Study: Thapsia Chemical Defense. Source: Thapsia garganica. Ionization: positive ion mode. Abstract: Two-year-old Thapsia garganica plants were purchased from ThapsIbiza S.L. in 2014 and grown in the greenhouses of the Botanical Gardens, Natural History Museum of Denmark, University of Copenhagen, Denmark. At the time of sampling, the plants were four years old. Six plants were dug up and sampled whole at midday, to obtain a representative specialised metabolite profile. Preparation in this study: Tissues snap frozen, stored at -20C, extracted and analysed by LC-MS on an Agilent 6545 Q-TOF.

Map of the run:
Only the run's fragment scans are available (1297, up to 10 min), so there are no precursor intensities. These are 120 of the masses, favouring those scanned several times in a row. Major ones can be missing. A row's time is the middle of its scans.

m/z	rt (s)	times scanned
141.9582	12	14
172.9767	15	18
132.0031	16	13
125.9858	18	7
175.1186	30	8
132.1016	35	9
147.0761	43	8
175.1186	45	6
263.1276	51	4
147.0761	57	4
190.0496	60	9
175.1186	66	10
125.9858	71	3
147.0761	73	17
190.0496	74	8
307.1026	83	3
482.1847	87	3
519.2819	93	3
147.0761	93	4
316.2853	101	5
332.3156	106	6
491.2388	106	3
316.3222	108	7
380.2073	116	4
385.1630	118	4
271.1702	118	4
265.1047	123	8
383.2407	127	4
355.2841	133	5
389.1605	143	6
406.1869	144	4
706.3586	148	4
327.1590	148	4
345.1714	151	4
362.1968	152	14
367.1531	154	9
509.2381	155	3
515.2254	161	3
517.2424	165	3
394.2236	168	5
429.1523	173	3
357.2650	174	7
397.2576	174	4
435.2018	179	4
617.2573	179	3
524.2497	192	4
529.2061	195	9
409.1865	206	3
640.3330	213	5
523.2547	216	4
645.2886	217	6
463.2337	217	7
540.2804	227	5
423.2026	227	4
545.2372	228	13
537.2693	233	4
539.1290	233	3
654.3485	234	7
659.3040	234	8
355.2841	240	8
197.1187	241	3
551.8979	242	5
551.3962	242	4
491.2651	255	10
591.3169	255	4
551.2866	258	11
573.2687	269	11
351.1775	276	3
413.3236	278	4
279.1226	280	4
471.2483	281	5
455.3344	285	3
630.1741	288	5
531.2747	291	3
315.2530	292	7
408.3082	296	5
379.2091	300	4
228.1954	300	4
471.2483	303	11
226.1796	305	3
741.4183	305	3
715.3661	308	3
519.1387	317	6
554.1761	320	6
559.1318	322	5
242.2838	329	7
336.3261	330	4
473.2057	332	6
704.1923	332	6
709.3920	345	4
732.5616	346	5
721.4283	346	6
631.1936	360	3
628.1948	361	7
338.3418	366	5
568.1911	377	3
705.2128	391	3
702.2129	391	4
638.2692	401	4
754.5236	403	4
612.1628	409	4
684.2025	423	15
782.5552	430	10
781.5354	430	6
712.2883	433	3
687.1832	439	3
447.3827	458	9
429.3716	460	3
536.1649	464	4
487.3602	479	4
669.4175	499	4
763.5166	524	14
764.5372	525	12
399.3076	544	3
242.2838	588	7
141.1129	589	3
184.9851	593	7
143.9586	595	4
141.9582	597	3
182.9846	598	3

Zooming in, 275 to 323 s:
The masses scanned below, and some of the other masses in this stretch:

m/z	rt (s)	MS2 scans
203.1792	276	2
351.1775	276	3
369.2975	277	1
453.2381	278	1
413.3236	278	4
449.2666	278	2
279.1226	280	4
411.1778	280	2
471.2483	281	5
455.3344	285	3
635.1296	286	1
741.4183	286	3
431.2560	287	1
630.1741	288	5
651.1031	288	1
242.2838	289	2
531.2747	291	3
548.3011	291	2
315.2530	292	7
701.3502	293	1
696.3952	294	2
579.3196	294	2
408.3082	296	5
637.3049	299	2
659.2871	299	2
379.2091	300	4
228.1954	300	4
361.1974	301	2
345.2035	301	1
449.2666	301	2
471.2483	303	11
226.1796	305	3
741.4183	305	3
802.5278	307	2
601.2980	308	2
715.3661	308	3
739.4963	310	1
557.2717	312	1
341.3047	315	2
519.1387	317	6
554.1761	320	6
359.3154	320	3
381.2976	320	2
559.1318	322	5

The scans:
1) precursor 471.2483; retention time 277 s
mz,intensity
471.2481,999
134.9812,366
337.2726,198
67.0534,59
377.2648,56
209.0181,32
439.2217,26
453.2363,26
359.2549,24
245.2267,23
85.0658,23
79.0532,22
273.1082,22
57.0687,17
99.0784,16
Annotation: [M+Na]+ of C22H41O7P; a weak lead is CCCCCC=CCC=CCCCCCCCC(=O)OCC(O)COP(=O)(O)OC or something close to it. Estimated probability 0.52. Likely class: Glycerophospholipids.
Assigned peaks:
  471.2481: C22H41NaO7P+ (precursor)
  453.2363: C22H39NaO6P+ loss of H2O
  439.2217: C21H37NaO6P+ loss of CH4O
  377.2648: C21H38NaO4+ loss of CH3O3P
  359.2549: C21H36NaO3+ loss of CH5O4P
  273.1082: C9H22O7P+ loss of C13H19Na
  245.2267: C18H29+
  209.0181: C4H11NaO6P+
  134.9812: CH5NaO4P+
  79.0532: C6H7+
  67.0534: C5H7+
Ranked candidates for C22H41O7P [M+Na]+:
  CCCCCC=CCC=CCCCCCCCC(=O)OCC(O)COP(=O)(O)OC: 34%
  CCCCCC=CCC=CCCCCCCCC(=O)OC(CO)COP(=O)(O)OC (in silico): 6%
  not listed: 60%

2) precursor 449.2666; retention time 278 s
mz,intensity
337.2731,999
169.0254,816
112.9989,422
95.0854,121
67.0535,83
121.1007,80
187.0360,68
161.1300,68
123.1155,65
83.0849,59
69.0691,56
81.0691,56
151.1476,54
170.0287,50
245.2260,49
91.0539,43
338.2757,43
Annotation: Appears at about the same time as scan 1, and the two masses fit one molecule, C22H41O7P, as [M+Na]+ there and [M+H]+ here. [M+H]+ of C22H41O7P; a weak lead is CCCCCC=CCC=CCCCCCCCC(=O)OCC(O)COP(=O)(O)OC or something close to it. Estimated probability 0.52.
Assigned peaks:
  337.2731: C21H37O3+ loss of CH5O4P
  245.2260: C18H29+
  187.0360: C4H12O6P+
  169.0254: C4H10O5P+
  151.1476: C11H19+
  121.1007: C9H13+
  112.9989: CH6O4P+
  95.0854: C7H11+
  91.0539: C7H7+
  83.0849: C6H11+
  81.0691: C6H9+
  69.0691: C5H9+
  67.0535: C5H7+
Ranked candidates for C22H41O7P [M+H]+:
  CCCCCC=CCC=CCCCCCCCC(=O)OCC(O)COP(=O)(O)OC: 27%
  CCCCCC=CCC=CCCCCCCCC(=O)OC(CO)COP(=O)(O)OC (in silico): 5%
  not listed: 68%

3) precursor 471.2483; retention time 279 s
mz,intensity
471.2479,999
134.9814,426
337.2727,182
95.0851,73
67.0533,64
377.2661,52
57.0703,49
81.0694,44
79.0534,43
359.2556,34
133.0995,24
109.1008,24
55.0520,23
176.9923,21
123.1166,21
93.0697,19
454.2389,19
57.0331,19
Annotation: [M+Na]+ of C22H41O7P; a weak lead is CCCCCC=CCC=CCCCCCCCC(=O)OCC(O)COP(=O)(O)OC or something close to it. Estimated probability 0.52.
Assigned peaks:
  471.2479: C22H41NaO7P+ (precursor)
  377.2661: C21H38NaO4+ loss of CH3O3P
  359.2556: C21H36NaO3+ loss of CH5O4P
  337.2727: C21H37O3+ loss of CH4NaO4P
  176.9923: C3H7NaO5P+
  134.9814: CH5NaO4P+
  123.1166: C9H15+
  109.1008: C8H13+
  95.0851: C7H11+
  93.0697: C7H9+
  81.0694: C6H9+
  79.0534: C6H7+
  67.0533: C5H7+
  57.0703: C4H9+
  57.0331: C3H5O+
Ranked candidates for C22H41O7P [M+Na]+:
  CCCCCC=CCC=CCCCCCCCC(=O)OCC(O)COP(=O)(O)OC: 34%
  CCCCCC=CCC=CCCCCCCCC(=O)OC(CO)COP(=O)(O)OC (in silico): 6%
  not listed: 60%

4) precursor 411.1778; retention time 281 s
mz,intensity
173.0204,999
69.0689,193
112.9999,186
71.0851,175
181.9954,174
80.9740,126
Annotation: Best ion formula, uncertain: C22H28NaO6+. This scan alone may not settle the call. Estimated probability 0.79.
Assigned peaks:
  173.0204: C8H6NaO3+
  71.0851: C5H11+
  69.0689: C5H9+

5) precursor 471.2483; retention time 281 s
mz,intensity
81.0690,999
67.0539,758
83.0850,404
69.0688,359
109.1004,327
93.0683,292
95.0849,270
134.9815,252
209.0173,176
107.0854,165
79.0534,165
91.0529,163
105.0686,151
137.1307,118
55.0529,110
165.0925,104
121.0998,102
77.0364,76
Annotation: [M+Na]+ of C22H41O7P; a weak lead is CCCCCC=CCC=CCCCCCCCC(=O)OCC(O)COP(=O)(O)OC or something close to it. Estimated probability 0.51.
Assigned peaks:
  209.0173: C4H11NaO6P+
  134.9815: CH5NaO4P+
  109.1004: C8H13+
  107.0854: C8H11+
  95.0849: C7H11+
  83.0850: C6H11+
  81.0690: C6H9+
  79.0534: C6H7+
  69.0688: C5H9+
  67.0539: C5H7+
Ranked candidates for C22H41O7P [M+Na]+:
  CCCCCC=CCC=CCCCCCCCC(=O)OCC(O)COP(=O)(O)OC: 29%
  CCCCCC=CCC=CCCCCCCCC(=O)OC(CO)COP(=O)(O)OC (in silico): 4%
  not listed: 67%

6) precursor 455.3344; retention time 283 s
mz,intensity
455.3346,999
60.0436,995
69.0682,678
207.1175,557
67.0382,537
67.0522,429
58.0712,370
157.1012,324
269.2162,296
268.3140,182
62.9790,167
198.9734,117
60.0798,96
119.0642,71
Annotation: Fragments with one fitting formula: 157.1012 C12H13+, 60.0798 C3H10N+, 60.0436 C2H6NO+. No formula scored well. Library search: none.

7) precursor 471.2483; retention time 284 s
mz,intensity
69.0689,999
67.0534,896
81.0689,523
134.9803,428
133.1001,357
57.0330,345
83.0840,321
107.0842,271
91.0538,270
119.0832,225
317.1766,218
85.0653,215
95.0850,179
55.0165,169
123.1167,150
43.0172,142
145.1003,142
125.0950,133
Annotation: C22H41NaO7P+; most likely C22H41O7P as [M+Na]+. No structure assigned. Estimated probability 0.74.
Assigned peaks:
  145.1003: C11H13+
  133.1001: C10H13+
  125.0950: C8H13O+
  123.1167: C9H15+
  95.0850: C7H11+
  91.0538: C7H7+
  85.0653: C5H9O+
  81.0689: C6H9+
  69.0689: C5H9+
  67.0534: C5H7+
  57.0330: C3H5O+
  43.0172: C2H3O+

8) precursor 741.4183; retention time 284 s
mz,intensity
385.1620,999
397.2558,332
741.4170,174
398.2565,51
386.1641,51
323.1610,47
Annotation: Best ion formula, uncertain: C40H62NaO11+. Estimated probability 0.68.
Assigned peaks:
  741.4170: C40H62NaO11+ (precursor)
  323.1610: C19H24NaO3+

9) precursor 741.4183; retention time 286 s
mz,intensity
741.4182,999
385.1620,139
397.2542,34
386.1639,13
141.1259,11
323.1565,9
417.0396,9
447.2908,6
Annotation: Best ion formula, uncertain: C40H62NaO11+. Estimated probability 0.68.
Assigned peaks:
  741.4182: C40H62NaO11+ (precursor)
  417.0396: C17H14NaO11+
  397.2542: C20H38NaO6+

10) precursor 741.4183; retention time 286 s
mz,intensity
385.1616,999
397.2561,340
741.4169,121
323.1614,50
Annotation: Best ion formula, uncertain: C40H62NaO11+. Estimated probability 0.68.
Assigned peaks:
  741.4169: C40H62NaO11+ (precursor)
  323.1614: C19H24NaO3+

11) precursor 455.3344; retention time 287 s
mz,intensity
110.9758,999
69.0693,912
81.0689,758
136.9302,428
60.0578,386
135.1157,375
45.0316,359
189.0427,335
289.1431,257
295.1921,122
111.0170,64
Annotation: Fragments with one fitting formula: 135.1157 C10H15+, 81.0689 C6H9+, 69.0693 C5H9+. No formula scored well. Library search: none.

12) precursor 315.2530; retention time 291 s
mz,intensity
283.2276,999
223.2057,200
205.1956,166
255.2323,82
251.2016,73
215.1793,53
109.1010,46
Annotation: C18H35O4+; most likely C18H34O4 as [M+H]+. No structure assigned. Estimated probability 1.00.
Assigned peaks:
  283.2276: C17H31O3+ loss of CH4O
  255.2323: C16H31O2+ loss of C2H4O2
  223.2057: C15H27O+ loss of C3H8O3
  215.1793: C16H23+
  205.1956: C15H25+
  109.1010: C8H13+
Ranked candidates for C18H34O4 [M+H]+:
  Dimethyl hexadecanedioate, COC(=O)CCCCCCCCCCCCCCC(=O)OC: 48%
  not listed: 52%

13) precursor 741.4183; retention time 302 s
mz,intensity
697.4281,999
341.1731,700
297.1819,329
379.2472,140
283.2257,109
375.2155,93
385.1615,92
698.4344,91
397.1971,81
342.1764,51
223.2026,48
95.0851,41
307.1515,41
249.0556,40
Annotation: Best ion formula, uncertain: C40H62NaO11+. This scan alone may not settle the call. Estimated probability 0.64.
Assigned peaks:
  697.4281: C39H62NaO9+ loss of CO2
  397.1971: C22H30NaO5+
  379.2472: C22H35O5+
  307.1515: C15H24NaO5+
  297.1819: C18H26NaO2+
  283.2257: C17H31O3+
  223.2026: C13H28NaO+
  95.0851: C7H11+

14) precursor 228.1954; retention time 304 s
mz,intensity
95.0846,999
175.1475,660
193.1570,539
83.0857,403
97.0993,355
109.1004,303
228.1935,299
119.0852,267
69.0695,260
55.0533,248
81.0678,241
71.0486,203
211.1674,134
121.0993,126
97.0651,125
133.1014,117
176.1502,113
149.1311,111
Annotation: The ion is C13H26NO2+. Estimated probability 1.00.
Assigned peaks:
  228.1935: C13H26NO2+ (precursor)
  175.1475: C13H19+ loss of 2 H2O + NH3
  133.1014: C10H13+
  119.0852: C9H11+
  109.1004: C8H13+ loss of C5H13NO2
  97.0651: C6H9O+ loss of C7H17NO
  95.0846: C7H11+ loss of C6H15NO2
  83.0857: C6H11+ loss of C7H15NO2
  71.0486: C4H7O+ loss of C9H19NO
  69.0695: C5H9+ loss of C8H17NO2
  55.0533: C4H7+ loss of C9H19NO2

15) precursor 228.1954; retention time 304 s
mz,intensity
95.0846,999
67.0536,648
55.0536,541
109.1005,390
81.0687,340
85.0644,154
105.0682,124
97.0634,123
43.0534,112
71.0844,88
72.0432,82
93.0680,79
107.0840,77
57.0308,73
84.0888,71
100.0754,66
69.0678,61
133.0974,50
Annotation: The ion is C13H26NO2+. Estimated probability 1.00.
Assigned peaks:
  109.1005: C8H13+ loss of C5H13NO2
  100.0754: C5H10NO+ loss of C8H16O
  95.0846: C7H11+ loss of C6H15NO2
  85.0644: C5H9O+ loss of C8H17NO
  81.0687: C6H9+ loss of C7H17NO2
  71.0844: C5H11+ loss of C8H15NO2
  67.0536: C5H7+ loss of C8H19NO2
  55.0536: C4H7+ loss of C9H19NO2
  43.0534: C3H7+ loss of C10H19NO2

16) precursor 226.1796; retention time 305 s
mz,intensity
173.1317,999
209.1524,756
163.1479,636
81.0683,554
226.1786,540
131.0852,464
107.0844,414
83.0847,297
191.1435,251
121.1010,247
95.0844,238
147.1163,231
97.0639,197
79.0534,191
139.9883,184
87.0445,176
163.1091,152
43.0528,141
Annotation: The ion is C13H24NO2+. Estimated probability 0.99.
Assigned peaks:
  226.1786: C13H24NO2+ (precursor)
  209.1524: C13H21O2+ loss of NH3
  191.1435: C13H19O+ loss of H2O + NH3
  173.1317: C13H17+ loss of 2 H2O + NH3
  163.1479: C12H19+ loss of CH5NO2
  147.1163: C11H15+
  131.0852: C10H11+
  121.1010: C9H13+ loss of C4H11NO2
  107.0844: C8H11+ loss of C5H13NO2
  97.0639: C6H9O+ loss of C7H15NO
  95.0844: C7H11+ loss of C6H13NO2
  87.0445: C4H7O2+ loss of C9H17N
  83.0847: C6H11+ loss of C7H13NO2
  79.0534: C6H7+ loss of C7H17NO2

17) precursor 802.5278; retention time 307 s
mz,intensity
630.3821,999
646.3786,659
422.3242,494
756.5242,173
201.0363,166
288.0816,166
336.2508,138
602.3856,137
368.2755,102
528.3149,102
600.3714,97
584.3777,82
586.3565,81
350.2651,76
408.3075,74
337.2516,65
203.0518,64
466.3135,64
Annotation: Losses from the precursor: CH2O2 to 756.5242. No formula scored well. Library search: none.

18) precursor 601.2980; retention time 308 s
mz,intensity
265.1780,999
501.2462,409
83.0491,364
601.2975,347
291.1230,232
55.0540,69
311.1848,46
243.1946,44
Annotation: C31H46NaO10+; most likely C31H46O10 as [M+Na]+. No structure assigned. Estimated probability 0.92.
Assigned peaks:
  601.2975: C31H46NaO10+ (precursor)
  311.1848: C17H27O5+
  291.1230: C16H19O5+
  243.1946: C14H27O3+
  83.0491: C5H7O+
  55.0540: C4H7+
Ranked candidates for C31H46O10 [M+Na]+:
  CC=C(C)C(=O)OC(c1cc(OC)c2c(c1)OCO2)C(C)OC(=O)C(C)(O)C(C)OC(=O)CCCCCCCCC (in silico): 22%
  not listed: 78%

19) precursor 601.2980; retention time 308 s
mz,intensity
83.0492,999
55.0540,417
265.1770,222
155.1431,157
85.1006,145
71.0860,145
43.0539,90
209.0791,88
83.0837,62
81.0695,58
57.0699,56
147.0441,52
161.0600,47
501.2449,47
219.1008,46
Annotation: C31H46NaO10+; most likely C31H46O10 as [M+Na]+. No structure assigned. Estimated probability 0.91.
Assigned peaks:
  265.1770: C14H26NaO3+
  219.1008: C13H15O3+
  209.0791: C9H14NaO4+
  161.0600: C10H9O2+
  155.1431: C10H19O+
  147.0441: C9H7O2+
  85.1006: C6H13+
  83.0492: C5H7O+
  81.0695: C6H9+
  71.0860: C5H11+
  57.0699: C4H9+
  55.0540: C4H7+
  43.0539: C3H7+
Ranked candidates for C31H46O10 [M+Na]+:
  CC=C(C)C(=O)OC(c1cc(OC)c2c(c1)OCO2)C(C)OC(=O)C(C)(O)C(C)OC(=O)CCCCCCCCC (in silico): 22%
  not listed: 78%

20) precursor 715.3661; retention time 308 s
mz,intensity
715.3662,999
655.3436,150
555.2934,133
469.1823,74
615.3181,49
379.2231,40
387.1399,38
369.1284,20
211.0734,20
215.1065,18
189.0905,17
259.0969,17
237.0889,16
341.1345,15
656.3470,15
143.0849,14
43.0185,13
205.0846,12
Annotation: C37H56NaO12+; most likely C37H56O12 as [M+Na]+. No structure assigned. Estimated probability 0.96.
Assigned peaks:
  715.3662: C37H56NaO12+ (precursor)
  655.3436: C35H52NaO10+ loss of C2H4O2
  615.3181: C34H47O10+
  469.1823: C24H30NaO8+
  387.1399: C19H24NaO7+
  379.2231: C23H32NaO3+
  341.1345: C18H22NaO5+
  259.0969: C15H15O4+
  237.0889: C14H14NaO2+
  215.1065: C14H15O2+
  211.0734: C12H12NaO2+
  205.0846: C12H13O3+
  189.0905: C12H13O2+
  143.0849: C11H11+
  43.0185: C2H3O+

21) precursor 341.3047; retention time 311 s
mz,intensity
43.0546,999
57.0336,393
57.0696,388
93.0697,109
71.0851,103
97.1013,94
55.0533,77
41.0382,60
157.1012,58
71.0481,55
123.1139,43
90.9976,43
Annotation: The ion is C21H41O3+. Estimated probability 1.00.
Assigned peaks:
  97.1013: C7H13+
  93.0697: C7H9+
  71.0851: C5H11+
  71.0481: C4H7O+
  57.0696: C4H9+
  57.0336: C3H5O+
  55.0533: C4H7+
  43.0546: C3H7+
  41.0382: C3H5+

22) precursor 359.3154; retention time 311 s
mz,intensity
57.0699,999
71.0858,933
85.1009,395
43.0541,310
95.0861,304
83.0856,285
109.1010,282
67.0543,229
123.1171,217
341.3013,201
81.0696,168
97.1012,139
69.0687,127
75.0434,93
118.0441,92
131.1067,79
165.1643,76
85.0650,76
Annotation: Level 3: C21H42O4 | [M+H]+ | MG 18:0 or isomer.
Assigned peaks:
  123.1171: C9H15+
  109.1010: C8H13+
  97.1012: C7H13+
  95.0861: C7H11+
  85.1009: C6H13+
  85.0650: C5H9O+
  83.0856: C6H11+
  81.0696: C6H9+
  75.0434: C3H7O2+
  71.0858: C5H11+
  67.0543: C5H7+
  57.0699: C4H9+

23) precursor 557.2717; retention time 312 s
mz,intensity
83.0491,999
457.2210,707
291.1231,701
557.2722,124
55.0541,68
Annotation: C29H42NaO9+; most likely C29H42O9 as [M+Na]+. No structure assigned. Estimated probability 0.94.
Assigned peaks:
  557.2722: C29H42NaO9+ (precursor)
  291.1231: C16H19O5+
  83.0491: C5H7O+
  55.0541: C4H7+

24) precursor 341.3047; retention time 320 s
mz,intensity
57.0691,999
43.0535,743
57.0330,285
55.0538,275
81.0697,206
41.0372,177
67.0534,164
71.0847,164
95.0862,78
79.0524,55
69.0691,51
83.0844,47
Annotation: Comes out with scan 22, and together they fit one molecule, C21H42O4, as [M+H]+ there and [M+H-H2O]+ here. That would make the ion C21H41O3+.
Assigned peaks:
  95.0862: C7H11+
  83.0844: C6H11+
  81.0697: C6H9+
  71.0847: C5H11+
  69.0691: C5H9+
  67.0534: C5H7+
  57.0691: C4H9+
  57.0330: C3H5O+
  55.0538: C4H7+
  43.0535: C3H7+

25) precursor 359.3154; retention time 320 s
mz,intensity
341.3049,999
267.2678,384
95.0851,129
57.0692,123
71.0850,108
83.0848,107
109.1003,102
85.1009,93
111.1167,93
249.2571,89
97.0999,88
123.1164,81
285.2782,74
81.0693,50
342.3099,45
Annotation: Level 3: C21H42O4 | [M+H]+ | MG 18:0 or isomer.
Assigned peaks:
  341.3049: C21H41O3+ loss of H2O
  285.2782: C18H37O2+ loss of C3H6O2
  267.2678: C18H35O+ loss of C3H8O3
  249.2571: C18H33+
  123.1164: C9H15+
  111.1167: C8H15+
  109.1003: C8H13+
  95.0851: C7H11+
  85.1009: C6H13+
  83.0848: C6H11+
  81.0693: C6H9+
  71.0850: C5H11+
  57.0692: C4H9+

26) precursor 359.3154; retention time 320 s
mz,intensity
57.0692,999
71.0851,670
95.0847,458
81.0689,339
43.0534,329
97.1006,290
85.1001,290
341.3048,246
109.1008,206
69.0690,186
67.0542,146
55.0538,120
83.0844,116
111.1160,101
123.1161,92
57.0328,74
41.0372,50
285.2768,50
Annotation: C21H43O4+; most likely C21H42O4 as [M+H]+. No structure assigned. Estimated probability 0.96.
Assigned peaks:
  341.3048: C21H41O3+ loss of H2O
  285.2768: C18H37O2+ loss of C3H6O2
  123.1161: C9H15+
  111.1160: C8H15+
  109.1008: C8H13+
  97.1006: C7H13+
  95.0847: C7H11+
  85.1001: C6H13+
  83.0844: C6H11+
  81.0689: C6H9+
  71.0851: C5H11+
  69.0690: C5H9+
  67.0542: C5H7+
  57.0692: C4H9+
  57.0328: C3H5O+
  55.0538: C4H7+
  43.0534: C3H7+

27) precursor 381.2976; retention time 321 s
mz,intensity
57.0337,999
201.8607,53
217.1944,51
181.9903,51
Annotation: Elutes with scan 22, and together they fit one molecule, C21H42O4, as [M+H]+ there and [M+Na]+ here. The ion is then C21H42NaO4+.
Assigned peaks:
  57.0337: C3H5O+

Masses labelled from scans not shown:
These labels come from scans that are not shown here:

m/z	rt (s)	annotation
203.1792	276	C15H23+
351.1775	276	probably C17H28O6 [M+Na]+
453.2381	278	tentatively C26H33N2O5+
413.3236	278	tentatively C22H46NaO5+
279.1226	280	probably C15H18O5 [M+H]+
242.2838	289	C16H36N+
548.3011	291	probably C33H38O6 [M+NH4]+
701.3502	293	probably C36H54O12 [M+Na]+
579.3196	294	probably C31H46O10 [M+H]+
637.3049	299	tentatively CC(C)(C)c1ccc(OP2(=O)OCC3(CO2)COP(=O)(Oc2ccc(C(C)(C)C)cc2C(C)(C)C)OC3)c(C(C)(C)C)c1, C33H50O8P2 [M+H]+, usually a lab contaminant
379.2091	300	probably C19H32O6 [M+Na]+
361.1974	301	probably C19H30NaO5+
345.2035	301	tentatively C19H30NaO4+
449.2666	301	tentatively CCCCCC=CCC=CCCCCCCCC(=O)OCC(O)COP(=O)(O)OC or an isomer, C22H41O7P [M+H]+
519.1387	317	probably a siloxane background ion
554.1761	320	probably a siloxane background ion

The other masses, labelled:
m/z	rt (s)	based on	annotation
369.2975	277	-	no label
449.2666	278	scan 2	tentatively CCCCCC=CCC=CCCCCCCCC(=O)OCC(O)COP(=O)(O)OC or an isomer, C22H41O7P [M+H]+
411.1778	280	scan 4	tentatively C22H28NaO6+
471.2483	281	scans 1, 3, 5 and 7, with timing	probably [M+Na]+ of the molecule that gives 449.2666 (tentatively CCCCCC=CCC=CCCCCCCCC(=O)OCC(O)COP(=O)(O)OC or an isomer)
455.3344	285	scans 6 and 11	no label
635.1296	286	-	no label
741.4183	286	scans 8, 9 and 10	tentatively C40H62NaO11+
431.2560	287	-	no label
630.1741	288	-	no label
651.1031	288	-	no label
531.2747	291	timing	probably [M+H]+ of the molecule that gives 548.3011 (C33H38O6)
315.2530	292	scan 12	probably C18H34O4 [M+H]+
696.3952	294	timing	probably [M+NH4]+ of the molecule that gives 701.3502 (C36H54O12)
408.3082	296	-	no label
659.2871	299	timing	probably [M+Na]+ of the molecule that gives 637.3049 (C33H50O8P2), usually a lab contaminant
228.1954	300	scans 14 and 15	C13H26NO2+
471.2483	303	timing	probably [M+Na]+ of the molecule that gives 449.2666 (tentatively CCCCCC=CCC=CCCCCCCCC(=O)OCC(O)COP(=O)(O)OC or an isomer)
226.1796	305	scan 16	C13H24NO2+
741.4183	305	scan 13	tentatively C40H62NaO11+
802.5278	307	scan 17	no label
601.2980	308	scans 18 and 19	probably C31H46O10 [M+Na]+
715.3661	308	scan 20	probably C37H56O12 [M+Na]+
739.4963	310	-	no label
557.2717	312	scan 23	probably C29H42O9 [M+Na]+
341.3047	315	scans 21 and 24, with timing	probably [M+H-H2O]+ of the molecule that gives 359.3154 (tentatively MG 18:0 or an isomer)
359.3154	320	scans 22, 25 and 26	tentatively MG 18:0 or an isomer, C21H42O4 [M+H]+
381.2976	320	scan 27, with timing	probably [M+Na]+ of the molecule that gives 359.3154 (tentatively MG 18:0 or an isomer)
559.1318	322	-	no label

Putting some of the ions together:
- At 278 s, 2 masses probably come from one molecule, tentatively CCCCCC=CCC=CCCCCCCCC(=O)OCC(O)COP(=O)(O)OC or an isomer (C22H41O7P): 449.2666 [M+H]+ and 471.2483 [M+Na]+.
- At 291 s, 2 masses probably come from one molecule, C33H38O6: 548.3011 [M+NH4]+ and 531.2747 [M+H]+.
- At 293 s, 2 masses probably come from one molecule, C36H54O12: 701.3502 [M+Na]+ and 696.3952 [M+NH4]+.
- At 299 s, 2 masses probably come from one molecule, tentatively CC(C)(C)c1ccc(OP2(=O)OCC3(CO2)COP(=O)(Oc2ccc(C(C)(C)C)cc2C(C)(C)C)OC3)c(C(C)(C)C)c1 (C33H50O8P2), usually a lab contaminant: 637.3049 [M+H]+ and 659.2871 [M+Na]+.
- At 301 s, 2 masses probably come from one molecule, tentatively CCCCCC=CCC=CCCCCCCCC(=O)OCC(O)COP(=O)(O)OC or an isomer (C22H41O7P): 449.2666 [M+H]+ and 471.2483 [M+Na]+.
- At 320 s, 3 masses probably come from one molecule, tentatively MG 18:0 or an isomer (C21H42O4): 359.3154 [M+H]+, 381.2976 [M+Na]+ and 341.3047 [M+H-H2O]+.